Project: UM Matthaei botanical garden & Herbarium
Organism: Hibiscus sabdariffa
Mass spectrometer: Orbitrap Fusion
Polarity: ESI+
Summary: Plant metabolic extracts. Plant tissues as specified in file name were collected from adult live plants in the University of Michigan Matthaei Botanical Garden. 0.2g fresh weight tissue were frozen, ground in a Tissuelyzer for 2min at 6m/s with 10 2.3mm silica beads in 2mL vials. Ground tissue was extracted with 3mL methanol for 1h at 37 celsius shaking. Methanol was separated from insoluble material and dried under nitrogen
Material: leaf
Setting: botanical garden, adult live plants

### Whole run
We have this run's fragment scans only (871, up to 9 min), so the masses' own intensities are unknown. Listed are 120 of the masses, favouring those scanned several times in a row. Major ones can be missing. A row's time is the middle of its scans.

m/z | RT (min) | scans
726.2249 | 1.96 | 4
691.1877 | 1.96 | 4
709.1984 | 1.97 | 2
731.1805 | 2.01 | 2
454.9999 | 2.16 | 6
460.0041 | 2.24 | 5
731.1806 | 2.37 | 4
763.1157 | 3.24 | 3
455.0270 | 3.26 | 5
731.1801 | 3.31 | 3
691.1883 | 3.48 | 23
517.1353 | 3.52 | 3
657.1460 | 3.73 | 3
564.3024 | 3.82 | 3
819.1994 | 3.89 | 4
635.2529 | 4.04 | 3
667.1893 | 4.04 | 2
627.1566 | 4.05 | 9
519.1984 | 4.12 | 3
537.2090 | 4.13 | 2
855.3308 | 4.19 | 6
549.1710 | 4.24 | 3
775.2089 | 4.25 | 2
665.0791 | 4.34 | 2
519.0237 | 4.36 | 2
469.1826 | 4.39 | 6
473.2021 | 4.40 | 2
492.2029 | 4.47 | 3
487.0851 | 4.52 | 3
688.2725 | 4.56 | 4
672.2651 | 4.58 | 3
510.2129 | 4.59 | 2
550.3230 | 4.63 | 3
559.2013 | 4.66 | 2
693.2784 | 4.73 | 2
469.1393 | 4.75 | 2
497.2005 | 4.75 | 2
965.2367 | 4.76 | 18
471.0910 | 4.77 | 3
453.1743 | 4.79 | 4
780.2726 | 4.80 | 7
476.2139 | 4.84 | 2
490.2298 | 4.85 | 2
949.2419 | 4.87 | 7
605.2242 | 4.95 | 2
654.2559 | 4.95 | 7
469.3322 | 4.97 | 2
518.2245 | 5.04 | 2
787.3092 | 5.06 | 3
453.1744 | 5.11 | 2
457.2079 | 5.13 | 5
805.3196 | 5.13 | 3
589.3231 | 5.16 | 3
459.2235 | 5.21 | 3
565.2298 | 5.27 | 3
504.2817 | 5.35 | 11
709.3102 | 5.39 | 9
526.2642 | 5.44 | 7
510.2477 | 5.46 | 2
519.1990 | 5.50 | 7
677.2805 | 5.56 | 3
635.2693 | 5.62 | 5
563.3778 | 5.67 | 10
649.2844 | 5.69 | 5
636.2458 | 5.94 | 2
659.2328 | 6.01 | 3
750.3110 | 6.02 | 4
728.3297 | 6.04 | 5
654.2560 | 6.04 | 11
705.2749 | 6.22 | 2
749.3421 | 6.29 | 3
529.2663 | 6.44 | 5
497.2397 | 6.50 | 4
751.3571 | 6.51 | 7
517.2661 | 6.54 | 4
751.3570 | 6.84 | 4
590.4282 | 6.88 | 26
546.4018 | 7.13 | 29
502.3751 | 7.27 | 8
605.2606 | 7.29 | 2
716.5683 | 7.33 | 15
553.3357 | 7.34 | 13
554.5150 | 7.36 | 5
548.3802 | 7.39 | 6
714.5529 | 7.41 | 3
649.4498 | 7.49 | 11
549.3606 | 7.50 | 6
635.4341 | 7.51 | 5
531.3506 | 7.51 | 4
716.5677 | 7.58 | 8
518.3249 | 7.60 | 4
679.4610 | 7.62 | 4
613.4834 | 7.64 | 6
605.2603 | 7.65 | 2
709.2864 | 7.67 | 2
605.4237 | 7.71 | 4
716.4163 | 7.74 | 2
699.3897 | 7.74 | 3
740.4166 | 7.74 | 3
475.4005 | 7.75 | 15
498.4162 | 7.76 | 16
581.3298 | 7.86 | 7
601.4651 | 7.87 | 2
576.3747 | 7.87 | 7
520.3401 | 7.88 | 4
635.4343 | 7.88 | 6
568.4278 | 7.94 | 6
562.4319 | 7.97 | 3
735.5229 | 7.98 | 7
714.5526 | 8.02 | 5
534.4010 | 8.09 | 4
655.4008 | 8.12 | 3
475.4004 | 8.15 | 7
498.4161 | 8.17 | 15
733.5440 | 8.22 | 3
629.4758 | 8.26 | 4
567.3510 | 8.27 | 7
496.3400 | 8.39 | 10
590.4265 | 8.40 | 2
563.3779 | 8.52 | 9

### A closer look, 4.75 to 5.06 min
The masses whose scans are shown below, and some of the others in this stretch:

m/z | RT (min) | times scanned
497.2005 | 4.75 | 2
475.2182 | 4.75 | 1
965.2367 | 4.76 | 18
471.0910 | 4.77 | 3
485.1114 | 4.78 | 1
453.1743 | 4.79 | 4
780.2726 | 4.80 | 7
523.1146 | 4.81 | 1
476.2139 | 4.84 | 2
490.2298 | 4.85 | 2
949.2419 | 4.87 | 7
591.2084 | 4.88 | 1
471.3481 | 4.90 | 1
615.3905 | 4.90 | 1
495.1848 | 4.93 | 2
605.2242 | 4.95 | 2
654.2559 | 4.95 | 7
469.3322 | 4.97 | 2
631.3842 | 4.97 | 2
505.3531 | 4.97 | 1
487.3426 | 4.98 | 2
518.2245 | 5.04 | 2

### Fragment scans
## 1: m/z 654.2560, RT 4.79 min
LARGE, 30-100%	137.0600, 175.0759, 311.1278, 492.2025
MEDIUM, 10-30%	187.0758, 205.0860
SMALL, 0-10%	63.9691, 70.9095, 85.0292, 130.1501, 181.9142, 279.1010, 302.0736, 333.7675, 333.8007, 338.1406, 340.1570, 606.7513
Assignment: Tentative composition C34H40NO12+. Estimated probability 0.75.
Peak assignments:
- 492.2025: C28H30NO7+
- 338.1406: C20H20NO4+
- 311.1278: C19H19O4+
- 279.1010: C18H15O3+
- 205.0860: C12H13O3+
- 187.0758: C12H11O2+
- 175.0759: C11H11O2+
- 137.0600: C8H9O2+
- 85.0292: C4H5O2+

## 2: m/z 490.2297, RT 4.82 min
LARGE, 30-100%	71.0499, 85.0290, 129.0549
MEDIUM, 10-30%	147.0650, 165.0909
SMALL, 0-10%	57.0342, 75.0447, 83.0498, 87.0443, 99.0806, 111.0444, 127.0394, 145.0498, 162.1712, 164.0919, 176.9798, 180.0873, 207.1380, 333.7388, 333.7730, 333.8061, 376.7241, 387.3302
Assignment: [M+NH4]+ of C22H32O11; a weak lead is Eugenol rutinoside, C=CCc1ccc(OC2OC(COC3OC(C)C(O)C(O)C3O)C(O)C(O)C2O)c(OC)c1 or something close to it. Estimated probability 0.52.
Peak assignments:
- 165.0909: C10H13O2+
- 164.0919: C6H14NO4+
- 147.0650: C6H11O4+
- 145.0498: C6H9O4+
- 129.0549: C6H9O3+
- 127.0394: C6H7O3+
- 85.0290: C4H5O2+
- 83.0498: C5H7O+
- 75.0447: C3H7O2+
- 71.0499: C4H7O+
- 57.0342: C3H5O+
Possible structures for C22H32O11 [M+NH4]+ (probability):
- Eugenol rutinoside, C=CCc1ccc(OC2OC(COC3OC(C)C(O)C(O)C3O)C(O)C(O)C2O)c(OC)c1: 35%
- none of these: 65%

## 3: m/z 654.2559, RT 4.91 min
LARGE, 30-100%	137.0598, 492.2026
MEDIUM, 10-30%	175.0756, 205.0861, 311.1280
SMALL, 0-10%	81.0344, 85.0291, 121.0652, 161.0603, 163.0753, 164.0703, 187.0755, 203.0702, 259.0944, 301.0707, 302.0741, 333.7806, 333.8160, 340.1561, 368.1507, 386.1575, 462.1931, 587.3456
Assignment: Tentative composition C34H40NO12+. Estimated probability 0.75.
Peak assignments:
- 492.2026: C28H30NO7+
- 368.1507: C21H22NO5+
- 340.1561: C20H22NO4+
- 311.1280: C19H19O4+
- 205.0861: C12H13O3+
- 187.0755: C12H11O2+
- 175.0756: C11H11O2+
- 164.0703: C9H10NO2+
- 161.0603: C10H9O2+
- 137.0598: C8H9O2+
- 121.0652: C8H9O+
- 85.0291: C4H5O2+

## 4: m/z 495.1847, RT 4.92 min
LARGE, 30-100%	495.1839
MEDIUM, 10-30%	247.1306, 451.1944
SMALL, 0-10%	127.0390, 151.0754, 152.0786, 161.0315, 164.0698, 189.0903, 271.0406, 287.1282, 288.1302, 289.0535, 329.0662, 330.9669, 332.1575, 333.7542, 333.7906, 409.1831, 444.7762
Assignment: Appears at about the same time as scan 2, and together they fit one molecule, C22H32O11, as [M+NH4]+ there and [M+Na]+ here. The ion is then C22H32NaO11+.
Peak assignments:
- 495.1839: C22H32NaO11+ precursor
- 451.1944: C21H32NaO9+ loss of CO2
- 409.1831: C19H30NaO8+ loss of C3H2O3
- 289.0535: C9H14NaO9+
- 287.1282: C17H19O4+
- 247.1306: C13H20NaO3+

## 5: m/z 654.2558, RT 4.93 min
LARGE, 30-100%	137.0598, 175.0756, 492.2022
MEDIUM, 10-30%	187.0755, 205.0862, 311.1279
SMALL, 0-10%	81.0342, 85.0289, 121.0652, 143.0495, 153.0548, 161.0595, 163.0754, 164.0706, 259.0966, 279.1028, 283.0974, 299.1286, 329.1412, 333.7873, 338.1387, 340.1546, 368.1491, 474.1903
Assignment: Tentative composition C34H40NO12+. Estimated probability 0.75.
Peak assignments:
- 492.2022: C28H30NO7+
- 368.1491: C21H22NO5+
- 340.1546: C20H22NO4+
- 311.1279: C19H19O4+
- 279.1028: C18H15O3+
- 259.0966: C15H15O4+
- 205.0862: C12H13O3+
- 187.0755: C12H11O2+
- 175.0756: C11H11O2+
- 164.0706: C9H10NO2+
- 163.0754: C10H11O2+
- 137.0598: C8H9O2+
- 121.0652: C8H9O+
- 81.0342: C5H5O+

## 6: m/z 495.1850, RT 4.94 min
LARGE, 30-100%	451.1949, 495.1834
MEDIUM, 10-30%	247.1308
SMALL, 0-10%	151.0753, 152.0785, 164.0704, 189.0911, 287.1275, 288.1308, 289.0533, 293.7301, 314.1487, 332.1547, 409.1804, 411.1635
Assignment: Comes out with scan 2, and the two masses fit one molecule, C22H32O11, as [M+NH4]+ there and [M+Na]+ here. The ion is then C22H32NaO11+.
Peak assignments:
- 495.1834: C22H32NaO11+ precursor
- 451.1949: C21H32NaO9+ loss of CO2
- 289.0533: C9H14NaO9+
- 287.1275: C17H19O4+
- 247.1308: C13H20NaO3+
- 189.0911: C12H13O2+
- 151.0753: C9H11O2+

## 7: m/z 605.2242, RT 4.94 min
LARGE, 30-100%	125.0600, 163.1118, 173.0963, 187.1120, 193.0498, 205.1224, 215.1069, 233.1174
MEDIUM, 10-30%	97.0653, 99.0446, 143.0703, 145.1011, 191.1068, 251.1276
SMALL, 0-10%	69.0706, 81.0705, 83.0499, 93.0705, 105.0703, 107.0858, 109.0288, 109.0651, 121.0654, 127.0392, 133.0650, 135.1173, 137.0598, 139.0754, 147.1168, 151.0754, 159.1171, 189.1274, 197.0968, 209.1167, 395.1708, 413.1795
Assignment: Tentative composition C28H38NaO13+. A better scan would help confirm this. Estimated probability 0.52.
Peak assignments:
- 395.1708: C20H27O8+
- 251.1276: C14H19O4+
- 233.1174: C14H17O3+
- 215.1069: C14H15O2+
- 209.1167: C12H17O3+
- 205.1224: C13H17O2+
- 197.0968: C14H13O+
- 193.0498: C10H9O4+
- 191.1068: C12H15O2+
- 189.1274: C13H17O+
- 187.1120: C13H15O+
- 173.0963: C12H13O+
- 163.1118: C11H15O+
- 159.1171: C12H15+
- 151.0754: C9H11O2+
- 147.1168: C11H15+
- 145.1011: C11H13+
- 143.0703: C7H11O3+
- 139.0754: C8H11O2+
- 137.0598: C8H9O2+
- 135.1173: C10H15+
- 125.0600: C7H9O2+
- 121.0654: C8H9O+
- 109.0288: C6H5O2+
- 107.0858: C8H11+
- 105.0703: C8H9+
- 99.0446: C5H7O2+
- 97.0653: C6H9O+
- 93.0705: C7H9+
- 81.0705: C6H9+
- 69.0706: C5H9+

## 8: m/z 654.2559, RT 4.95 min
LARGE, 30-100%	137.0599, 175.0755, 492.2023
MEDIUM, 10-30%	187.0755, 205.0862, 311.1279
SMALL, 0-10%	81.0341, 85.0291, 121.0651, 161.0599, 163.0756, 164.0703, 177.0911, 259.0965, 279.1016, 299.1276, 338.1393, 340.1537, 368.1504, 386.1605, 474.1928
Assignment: Tentative composition C34H40NO12+. Estimated probability 0.75.
Peak assignments:
- 492.2023: C28H30NO7+
- 368.1504: C21H22NO5+
- 340.1537: C20H22NO4+
- 311.1279: C19H19O4+
- 279.1016: C18H15O3+
- 259.0965: C15H15O4+
- 205.0862: C12H13O3+
- 187.0755: C12H11O2+
- 175.0755: C11H11O2+
- 137.0599: C8H9O2+
- 121.0651: C8H9O+
- 81.0341: C5H5O+

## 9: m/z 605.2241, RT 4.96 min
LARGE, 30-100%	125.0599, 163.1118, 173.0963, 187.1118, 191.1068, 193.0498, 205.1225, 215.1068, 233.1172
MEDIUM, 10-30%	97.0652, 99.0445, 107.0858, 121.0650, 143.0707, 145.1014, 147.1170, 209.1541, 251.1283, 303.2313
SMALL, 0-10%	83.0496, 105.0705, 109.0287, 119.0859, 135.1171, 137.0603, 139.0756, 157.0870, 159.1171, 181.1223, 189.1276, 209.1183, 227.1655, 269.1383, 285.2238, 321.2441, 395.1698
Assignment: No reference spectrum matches. Formula candidates: C30H37O13+ 0.74. If right, neutral C30H36O13, [M+H]+. If C30H37O13+: peaks explained: 395.1698 C20H27O8+, 303.2313 C20H31O2+, 269.1383 C14H21O5+, 251.1283 C14H19O4+, 233.1172 C14H17O3+, 227.1655 C13H23O3+, 215.1068 C14H15O2+, 209.1541 C13H21O2+, 209.1183 C12H17O3+, 205.1225 C13H17O2+, 193.0498 C10H9O4+, 191.1068 C12H15O2+, 189.1276 C13H17O+, 187.1118 C13H15O+, 181.1223 C11H17O2+, 173.0963 C12H13O+, 163.1118 C11H15O+, 159.1171 C12H15+, 157.0870 C8H13O3+, 147.1170 C11H15+, 145.1014 C11H13+, 143.0707 C7H11O3+, 139.0756 C8H11O2+, 137.0603 C8H9O2+, 135.1171 C10H15+, 125.0599 C7H9O2+, 121.0650 C8H9O+, 119.0859 C9H11+, 109.0287 C6H5O2+, 107.0858 C8H11+, 105.0705 C8H9+, 99.0445 C5H7O2+, 97.0652 C6H9O+, 83.0496 C5H7O+.

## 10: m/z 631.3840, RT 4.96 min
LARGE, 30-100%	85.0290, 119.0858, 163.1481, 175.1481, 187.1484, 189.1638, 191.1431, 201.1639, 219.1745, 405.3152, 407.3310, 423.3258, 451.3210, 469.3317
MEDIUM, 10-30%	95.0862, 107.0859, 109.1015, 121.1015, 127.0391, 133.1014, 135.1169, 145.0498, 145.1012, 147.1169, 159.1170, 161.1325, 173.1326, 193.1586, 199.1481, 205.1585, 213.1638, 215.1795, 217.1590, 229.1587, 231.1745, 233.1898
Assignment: Ion C36H55O9+, likely [M+H]+ of C36H54O9; structure open. Estimated probability 0.75. Class: Prenol lipids.
Peak assignments:
- 469.3317: C30H45O4+
- 451.3210: C30H43O3+
- 423.3258: C29H43O2+
- 407.3310: C29H43O+
- 405.3152: C29H41O+
- 233.1898: C16H25O+
- 231.1745: C16H23O+
- 229.1587: C16H21O+
- 219.1745: C15H23O+
- 217.1590: C15H21O+
- 215.1795: C16H23+
- 213.1638: C16H21+
- 205.1585: C14H21O+
- 201.1639: C15H21+
- 199.1481: C15H19+
- 193.1586: C13H21O+
- 191.1431: C13H19O+
- 189.1638: C14H21+
- 187.1484: C14H19+
- 175.1481: C13H19+
- 173.1326: C13H17+
- 163.1481: C12H19+
- 161.1325: C12H17+
- 159.1170: C12H15+
- 147.1169: C11H15+
- 145.1012: C11H13+
- 145.0498: C6H9O4+
- 135.1169: C10H15+
- 133.1014: C10H13+
- 127.0391: C6H7O3+
- 121.1015: C9H13+
- 119.0858: C9H11+
- 109.1015: C8H13+
- 107.0859: C8H11+
- 95.0862: C7H11+
- 85.0290: C4H5O2+

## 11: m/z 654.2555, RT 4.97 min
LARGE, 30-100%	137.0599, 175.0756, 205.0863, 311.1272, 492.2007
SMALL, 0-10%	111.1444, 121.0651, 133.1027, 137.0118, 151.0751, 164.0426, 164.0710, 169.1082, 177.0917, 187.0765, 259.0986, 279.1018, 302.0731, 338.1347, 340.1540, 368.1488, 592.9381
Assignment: Tentative composition C34H40NO12+. Estimated probability 0.75.
Peak assignments:
- 492.2007: C28H30NO7+
- 368.1488: C21H22NO5+
- 340.1540: C20H22NO4+
- 311.1272: C19H19O4+
- 279.1018: C18H15O3+
- 205.0863: C12H13O3+
- 187.0765: C12H11O2+
- 175.0756: C11H11O2+
- 164.0710: C9H10NO2+
- 151.0751: C9H11O2+
- 137.0599: C8H9O2+
- 121.0651: C8H9O+

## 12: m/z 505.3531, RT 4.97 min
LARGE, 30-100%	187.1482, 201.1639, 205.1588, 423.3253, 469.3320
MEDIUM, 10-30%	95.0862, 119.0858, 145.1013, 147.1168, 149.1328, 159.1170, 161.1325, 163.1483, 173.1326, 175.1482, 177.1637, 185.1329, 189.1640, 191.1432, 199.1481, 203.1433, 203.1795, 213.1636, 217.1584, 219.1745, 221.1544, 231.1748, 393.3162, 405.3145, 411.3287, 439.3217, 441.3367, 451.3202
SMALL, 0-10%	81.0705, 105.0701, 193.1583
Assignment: Ion C30H49O6+, likely [M+H]+ of C30H48O6; structure open. Estimated probability 0.99. Class: Prenol lipids.
Peak assignments:
- 469.3320: C30H45O4+ loss of 2 H2O
- 451.3202: C30H43O3+ loss of 3 H2O
- 441.3367: C29H45O3+ loss of CH2O2 + H2O
- 439.3217: C29H43O3+
- 423.3253: C29H43O2+
- 405.3145: C29H41O+
- 393.3162: C28H41O+
- 231.1748: C16H23O+
- 221.1544: C14H21O2+
- 219.1745: C15H23O+
- 217.1584: C15H21O+
- 213.1636: C16H21+
- 205.1588: C14H21O+
- 203.1795: C15H23+
- 203.1433: C14H19O+
- 201.1639: C15H21+
- 199.1481: C15H19+
- 193.1583: C13H21O+
- 191.1432: C13H19O+
- 189.1640: C14H21+
- 187.1482: C14H19+
- 185.1329: C14H17+
- 177.1637: C13H21+
- 175.1482: C13H19+
- 173.1326: C13H17+
- 163.1483: C12H19+
- 161.1325: C12H17+
- 159.1170: C12H15+
- 149.1328: C11H17+
- 147.1168: C11H15+
- 145.1013: C11H13+
- 119.0858: C9H11+
- 105.0701: C8H9+
- 95.0862: C7H11+
- 81.0705: C6H9+
Possible structures for C30H48O6 [M+H]+ (probability):
- Myrianthic acid, CC1CCC2(C(=O)O)CCC3(C)C(=CCC4C5(C)CC(O)C(O)C(C)(CO)C5CCC43C)C2C1(C)O: 15%
- Arjungenin, CC1(C)CCC2(C(=O)O)CCC3(C)C(=CCC4C5(C)CC(O)C(O)C(C)(CO)C5CCC43C)C2C1O: 10%
- 1,2,3,19-Tetrahydroxyurs-12-en-28-oic acid, CC1CCC2(C(=O)O)CCC3(C)C(=CCC4C5(C)C(O)C(O)C(O)C(C)(C)C5CCC43C)C2C1(C)O: 4%
- none of these: 71%

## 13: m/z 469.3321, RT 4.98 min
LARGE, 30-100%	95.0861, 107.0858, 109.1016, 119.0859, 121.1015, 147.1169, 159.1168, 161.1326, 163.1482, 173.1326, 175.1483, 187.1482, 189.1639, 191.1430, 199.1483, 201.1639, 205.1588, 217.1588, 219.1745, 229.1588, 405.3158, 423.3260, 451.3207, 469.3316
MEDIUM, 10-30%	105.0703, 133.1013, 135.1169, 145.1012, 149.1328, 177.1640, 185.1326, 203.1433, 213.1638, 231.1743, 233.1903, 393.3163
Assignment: Appears at about the same time as scan 12, and together they fit one molecule, C30H48O6, as [M+H]+ there and [M+H-2H2O]+ here. That would make the ion C30H45O4+.
Peak assignments:
- 469.3316: C30H45O4+ precursor
- 451.3207: C30H43O3+ loss of H2O
- 405.3158: C29H41O+ loss of CH2O2 + H2O
- 231.1743: C16H23O+
- 229.1588: C16H21O+
- 219.1745: C15H23O+
- 217.1588: C15H21O+
- 213.1638: C16H21+
- 205.1588: C14H21O+
- 203.1433: C14H19O+
- 201.1639: C15H21+
- 199.1483: C15H19+
- 191.1430: C13H19O+
- 189.1639: C14H21+
- 187.1482: C14H19+
- 185.1326: C14H17+
- 177.1640: C13H21+
- 175.1483: C13H19+
- 173.1326: C13H17+
- 163.1482: C12H19+
- 161.1326: C12H17+
- 159.1168: C12H15+
- 149.1328: C11H17+
- 147.1169: C11H15+
- 145.1012: C11H13+
- 135.1169: C10H15+
- 133.1013: C10H13+
- 121.1015: C9H13+
- 119.0859: C9H11+
- 109.1016: C8H13+
- 107.0858: C8H11+
- 105.0703: C8H9+
- 95.0861: C7H11+

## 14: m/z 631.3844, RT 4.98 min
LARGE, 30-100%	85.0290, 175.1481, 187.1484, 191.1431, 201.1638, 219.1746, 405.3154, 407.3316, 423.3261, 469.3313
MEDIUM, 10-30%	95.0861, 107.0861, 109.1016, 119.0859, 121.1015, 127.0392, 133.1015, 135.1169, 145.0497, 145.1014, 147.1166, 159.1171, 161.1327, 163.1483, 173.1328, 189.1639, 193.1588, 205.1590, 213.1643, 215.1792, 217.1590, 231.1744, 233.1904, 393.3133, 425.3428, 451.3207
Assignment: Ion C36H55O9+, likely [M+H]+ of C36H54O9; structure open. Estimated probability 0.75. Class: Prenol lipids.
Peak assignments:
- 469.3313: C30H45O4+
- 451.3207: C30H43O3+
- 425.3428: C29H45O2+
- 423.3261: C29H43O2+
- 407.3316: C29H43O+
- 405.3154: C29H41O+
- 233.1904: C16H25O+
- 231.1744: C16H23O+
- 219.1746: C15H23O+
- 217.1590: C15H21O+
- 215.1792: C16H23+
- 213.1643: C16H21+
- 205.1590: C14H21O+
- 201.1638: C15H21+
- 193.1588: C13H21O+
- 191.1431: C13H19O+
- 189.1639: C14H21+
- 187.1484: C14H19+
- 175.1481: C13H19+
- 173.1328: C13H17+
- 163.1483: C12H19+
- 161.1327: C12H17+
- 159.1171: C12H15+
- 147.1166: C11H15+
- 145.1014: C11H13+
- 145.0497: C6H9O4+
- 135.1169: C10H15+
- 133.1015: C10H13+
- 127.0392: C6H7O3+
- 121.1015: C9H13+
- 119.0859: C9H11+
- 109.1016: C8H13+
- 107.0861: C8H11+
- 95.0861: C7H11+
- 85.0290: C4H5O2+

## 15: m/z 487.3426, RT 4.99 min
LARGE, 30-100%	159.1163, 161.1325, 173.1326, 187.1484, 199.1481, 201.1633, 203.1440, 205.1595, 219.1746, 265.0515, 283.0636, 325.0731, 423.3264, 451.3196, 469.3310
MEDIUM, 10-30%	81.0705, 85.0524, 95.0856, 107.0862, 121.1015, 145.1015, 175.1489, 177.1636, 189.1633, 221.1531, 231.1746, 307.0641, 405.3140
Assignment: Elutes with scan 12, and together they fit one molecule, C30H48O6, as [M+H]+ there and [M+H-H2O]+ here. The ion is then C30H47O5+.
Peak assignments:
- 469.3310: C30H45O4+ loss of H2O
- 451.3196: C30H43O3+ loss of 2 H2O
- 423.3264: C29H43O2+ loss of CH2O2 + H2O
- 405.3140: C29H41O+
- 231.1746: C16H23O+
- 221.1531: C14H21O2+
- 219.1746: C15H23O+
- 205.1595: C14H21O+
- 203.1440: C14H19O+
- 201.1633: C15H21+
- 199.1481: C15H19+
- 189.1633: C14H21+
- 187.1484: C14H19+
- 177.1636: C13H21+
- 175.1489: C13H19+
- 173.1326: C13H17+
- 161.1325: C12H17+
- 159.1163: C12H15+
- 145.1015: C11H13+
- 121.1015: C9H13+
- 107.0862: C8H11+
- 95.0856: C7H11+
- 81.0705: C6H9+
Possible structures for C30H46O5 [M+H]+ (probability):
- 2alpha,19alpha-Dihydroxy-3-oxo-urs-12-en-28-oic acid, CC1CCC2(C(=O)O)CCC3(C)C(=CCC4C5(C)CC(O)C(=O)C(C)(C)C5CCC43C)C2C1(C)O: 16%
- 23-Aldehydepomolic acid, CC1CCC2(C(=O)O)CCC3(C)C(=CCC4C5(C)CCC(O)C(C)(C=O)C5CCC43C)C2C1(C)O: 9%
- Quillaic acid, CC1(C)CCC2(C(=O)O)C(O)CC3(C)C(=CCC4C5(C)CCC(O)C(C)(C=O)C5CCC43C)C2C1: 9%
- (2xi,20beta)-2,20-Dihydroxy-3-oxo-12-ursen-28-oic acid, CC1C2C3=CCC4C5(C)CC(O)C(=O)C(C)(C)C5CCC4(C)C3(C)CCC2(C(=O)O)CCC1(C)O: 4%
- CC1(C)CCC2(C(=O)O)CCC3(C)C(=CCC4C5(C)CCC(O)C(C)(C)C5C(=O)CC43C)C2C1O: 4%
- none of these: 58%

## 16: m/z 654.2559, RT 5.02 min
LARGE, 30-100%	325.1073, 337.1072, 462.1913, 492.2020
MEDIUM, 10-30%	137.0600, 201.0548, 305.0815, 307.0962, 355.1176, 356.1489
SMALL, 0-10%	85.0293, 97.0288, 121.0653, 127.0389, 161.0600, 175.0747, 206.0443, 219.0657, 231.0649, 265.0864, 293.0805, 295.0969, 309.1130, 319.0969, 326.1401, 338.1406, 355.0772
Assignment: Ion C34H40NO12+, likely [M+H]+ of C34H39NO12; structure open. Estimated probability 0.97. Class: 2-arylbenzofuran flavonoids.
Peak assignments:
- 492.2020: C28H30NO7+
- 462.1913: C27H28NO6+
- 356.1489: C20H22NO5+
- 355.1176: C20H19O6+
- 337.1072: C20H17O5+
- 325.1073: C19H17O5+
- 307.0962: C19H15O4+
- 305.0815: C19H13O4+
- 293.0805: C18H13O4+
- 201.0548: C12H9O3+
- 137.0600: C8H9O2+
- 85.0293: C4H5O2+

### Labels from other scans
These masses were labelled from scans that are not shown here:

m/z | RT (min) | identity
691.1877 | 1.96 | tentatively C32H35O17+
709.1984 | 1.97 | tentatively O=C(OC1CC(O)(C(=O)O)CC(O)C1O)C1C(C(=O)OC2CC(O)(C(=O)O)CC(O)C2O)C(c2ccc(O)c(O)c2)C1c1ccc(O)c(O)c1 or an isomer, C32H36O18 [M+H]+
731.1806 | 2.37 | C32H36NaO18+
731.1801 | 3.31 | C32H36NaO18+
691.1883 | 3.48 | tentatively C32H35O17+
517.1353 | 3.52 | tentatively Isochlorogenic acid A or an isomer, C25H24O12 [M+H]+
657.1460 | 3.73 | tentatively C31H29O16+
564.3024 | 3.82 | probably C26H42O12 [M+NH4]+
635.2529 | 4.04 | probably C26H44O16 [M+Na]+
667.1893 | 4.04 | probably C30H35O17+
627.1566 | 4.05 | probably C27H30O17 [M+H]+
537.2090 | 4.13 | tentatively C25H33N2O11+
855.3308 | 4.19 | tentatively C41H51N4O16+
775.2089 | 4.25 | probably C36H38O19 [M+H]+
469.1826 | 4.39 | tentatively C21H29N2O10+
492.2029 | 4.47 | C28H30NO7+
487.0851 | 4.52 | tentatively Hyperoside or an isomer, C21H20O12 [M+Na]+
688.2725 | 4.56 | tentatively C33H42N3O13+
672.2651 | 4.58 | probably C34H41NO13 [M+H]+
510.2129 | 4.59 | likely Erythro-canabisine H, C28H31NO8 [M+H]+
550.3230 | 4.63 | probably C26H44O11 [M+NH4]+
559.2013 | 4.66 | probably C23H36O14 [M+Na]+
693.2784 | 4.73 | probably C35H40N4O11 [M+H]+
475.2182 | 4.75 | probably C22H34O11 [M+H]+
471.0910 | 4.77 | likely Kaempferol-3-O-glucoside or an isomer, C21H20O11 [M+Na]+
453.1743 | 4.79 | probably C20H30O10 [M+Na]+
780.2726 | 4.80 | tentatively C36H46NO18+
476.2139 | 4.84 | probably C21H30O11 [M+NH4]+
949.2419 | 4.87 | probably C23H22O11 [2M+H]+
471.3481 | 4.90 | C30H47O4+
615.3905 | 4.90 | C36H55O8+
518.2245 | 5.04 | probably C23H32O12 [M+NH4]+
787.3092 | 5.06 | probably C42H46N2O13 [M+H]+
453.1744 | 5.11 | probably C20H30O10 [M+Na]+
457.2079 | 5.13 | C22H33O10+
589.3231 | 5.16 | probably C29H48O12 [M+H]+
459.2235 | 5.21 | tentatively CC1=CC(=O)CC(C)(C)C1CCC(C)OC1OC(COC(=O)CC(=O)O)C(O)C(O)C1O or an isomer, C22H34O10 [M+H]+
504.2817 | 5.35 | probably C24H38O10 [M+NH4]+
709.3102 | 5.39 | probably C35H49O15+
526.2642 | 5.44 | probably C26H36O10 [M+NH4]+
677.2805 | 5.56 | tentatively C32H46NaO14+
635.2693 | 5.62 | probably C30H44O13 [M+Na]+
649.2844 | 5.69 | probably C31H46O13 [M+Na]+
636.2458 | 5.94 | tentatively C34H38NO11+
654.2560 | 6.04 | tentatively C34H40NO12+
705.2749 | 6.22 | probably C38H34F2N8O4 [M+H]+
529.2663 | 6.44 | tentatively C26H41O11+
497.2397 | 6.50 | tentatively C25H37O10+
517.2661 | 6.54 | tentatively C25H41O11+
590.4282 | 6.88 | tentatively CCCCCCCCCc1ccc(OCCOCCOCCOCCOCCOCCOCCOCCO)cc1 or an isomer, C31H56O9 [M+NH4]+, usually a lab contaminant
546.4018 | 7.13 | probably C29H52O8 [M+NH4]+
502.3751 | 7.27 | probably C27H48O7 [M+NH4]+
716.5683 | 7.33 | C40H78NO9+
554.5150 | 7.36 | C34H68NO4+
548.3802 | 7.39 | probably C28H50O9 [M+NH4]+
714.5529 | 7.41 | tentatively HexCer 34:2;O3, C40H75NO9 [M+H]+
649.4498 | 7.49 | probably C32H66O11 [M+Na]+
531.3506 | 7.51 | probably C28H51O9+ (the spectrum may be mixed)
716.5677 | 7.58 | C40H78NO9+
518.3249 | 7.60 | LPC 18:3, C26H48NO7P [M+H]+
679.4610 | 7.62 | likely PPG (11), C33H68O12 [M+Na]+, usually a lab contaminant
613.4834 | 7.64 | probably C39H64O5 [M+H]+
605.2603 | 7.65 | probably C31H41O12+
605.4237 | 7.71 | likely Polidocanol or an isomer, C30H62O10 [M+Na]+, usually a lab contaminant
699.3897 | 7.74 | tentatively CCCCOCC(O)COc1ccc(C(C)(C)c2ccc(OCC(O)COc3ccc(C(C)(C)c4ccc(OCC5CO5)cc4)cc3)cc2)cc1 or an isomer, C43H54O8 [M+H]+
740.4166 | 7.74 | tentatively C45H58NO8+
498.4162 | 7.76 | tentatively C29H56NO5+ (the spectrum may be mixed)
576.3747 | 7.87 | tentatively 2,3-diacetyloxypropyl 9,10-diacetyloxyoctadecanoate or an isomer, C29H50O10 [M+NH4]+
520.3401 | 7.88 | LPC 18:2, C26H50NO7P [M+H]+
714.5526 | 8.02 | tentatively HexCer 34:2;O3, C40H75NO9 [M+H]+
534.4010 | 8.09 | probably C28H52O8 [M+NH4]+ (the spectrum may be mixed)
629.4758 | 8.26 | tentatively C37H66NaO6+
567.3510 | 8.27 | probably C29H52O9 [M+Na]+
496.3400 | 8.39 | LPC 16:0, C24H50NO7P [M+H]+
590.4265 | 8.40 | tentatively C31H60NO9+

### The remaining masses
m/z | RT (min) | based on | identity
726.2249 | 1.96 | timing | probably [M+NH4]+ of the molecule that gives 709.1984 (C32H36O18)
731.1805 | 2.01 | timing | probably [M+Na]+ of the molecule that gives 709.1984 (C32H36O18)
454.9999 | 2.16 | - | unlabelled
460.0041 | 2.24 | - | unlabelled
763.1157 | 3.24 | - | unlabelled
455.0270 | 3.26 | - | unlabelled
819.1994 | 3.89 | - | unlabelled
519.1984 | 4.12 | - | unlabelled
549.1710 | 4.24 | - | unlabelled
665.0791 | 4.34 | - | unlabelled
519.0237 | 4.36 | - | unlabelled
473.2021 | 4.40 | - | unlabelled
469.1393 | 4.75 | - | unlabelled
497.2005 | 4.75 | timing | probably [M+Na]+ of the molecule that gives 475.2182 (C22H34O11)
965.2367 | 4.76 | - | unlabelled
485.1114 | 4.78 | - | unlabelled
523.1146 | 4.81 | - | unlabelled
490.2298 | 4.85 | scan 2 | tentatively Eugenol rutinoside or an isomer, C22H32O11 [M+NH4]+
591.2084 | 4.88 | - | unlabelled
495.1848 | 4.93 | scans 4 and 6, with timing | probably [M+Na]+ of the molecule that gives 490.2298 (tentatively Eugenol rutinoside or an isomer)
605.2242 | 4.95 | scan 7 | tentatively C28H38NaO13+
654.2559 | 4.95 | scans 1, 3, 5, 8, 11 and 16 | probably C34H39NO12 [M+H]+
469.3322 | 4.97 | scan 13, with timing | probably [M+H-2H2O]+ of the molecule that gives 505.3531 (C30H48O6)
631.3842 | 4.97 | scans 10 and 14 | probably C36H54O9 [M+H]+
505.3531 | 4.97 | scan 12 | probably C30H48O6 [M+H]+
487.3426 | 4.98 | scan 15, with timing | probably [M+H-H2O]+ of the molecule that gives 505.3531 (C30H48O6)
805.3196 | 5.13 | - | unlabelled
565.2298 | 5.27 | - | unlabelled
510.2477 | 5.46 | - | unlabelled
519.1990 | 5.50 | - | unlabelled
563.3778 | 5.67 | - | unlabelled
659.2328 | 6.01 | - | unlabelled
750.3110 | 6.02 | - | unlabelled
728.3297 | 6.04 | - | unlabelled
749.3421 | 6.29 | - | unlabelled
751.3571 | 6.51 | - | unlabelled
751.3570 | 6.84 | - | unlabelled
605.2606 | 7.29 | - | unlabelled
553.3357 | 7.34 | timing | probably [M+Na]+ of the molecule that gives 548.3802 (C28H50O9)
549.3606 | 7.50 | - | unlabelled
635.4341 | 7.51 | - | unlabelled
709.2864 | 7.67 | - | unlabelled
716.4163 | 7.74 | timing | probably [M+NH4]+ of the molecule that gives 699.3897 (C43H54O8)
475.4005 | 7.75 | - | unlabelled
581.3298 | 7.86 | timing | probably [M+Na]+ of the molecule that gives 576.3747 (C29H50O10)
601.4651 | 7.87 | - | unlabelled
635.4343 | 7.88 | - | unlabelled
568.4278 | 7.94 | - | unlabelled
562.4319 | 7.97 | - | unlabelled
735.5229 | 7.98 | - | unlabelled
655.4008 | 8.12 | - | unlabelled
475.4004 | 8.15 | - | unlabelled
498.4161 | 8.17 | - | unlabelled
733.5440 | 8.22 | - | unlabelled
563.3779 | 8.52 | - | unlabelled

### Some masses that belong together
- At 1.97 min, 3 masses probably come from one molecule, tentatively O=C(OC1CC(O)(C(=O)O)CC(O)C1O)C1C(C(=O)OC2CC(O)(C(=O)O)CC(O)C2O)C(c2ccc(O)c(O)c2)C1c1ccc(O)c(O)c1 or an isomer (C32H36O18): 709.1984 [M+H]+, 731.1805 [M+Na]+ and 726.2249 [M+NH4]+.
- At 4.75 min, 2 masses probably come from one molecule, C22H34O11: 475.2182 [M+H]+ and 497.2005 [M+Na]+.
- At 4.85 min, 2 masses probably come from one molecule, tentatively Eugenol rutinoside or an isomer (C22H32O11): 490.2298 [M+NH4]+ and 495.1848 [M+Na]+.
- At 4.97 min, 3 masses probably come from one molecule, C30H48O6: 505.3531 [M+H]+, 487.3426 [M+H-H2O]+ and 469.3322 [M+H-2H2O]+.
- At 7.39 min, 2 masses probably come from one molecule, C28H50O9: 548.3802 [M+NH4]+ and 553.3357 [M+Na]+.
- At 7.74 min, 2 masses probably come from one molecule, tentatively CCCCOCC(O)COc1ccc(C(C)(C)c2ccc(OCC(O)COc3ccc(C(C)(C)c4ccc(OCC5CO5)cc4)cc3)cc2)cc1 or an isomer (C43H54O8): 699.3897 [M+H]+ and 716.4163 [M+NH4]+.
- At 7.87 min, 2 masses probably come from one molecule, tentatively 2,3-diacetyloxypropyl 9,10-diacetyloxyoctadecanoate or an isomer (C29H50O10): 576.3747 [M+NH4]+ and 581.3298 [M+Na]+.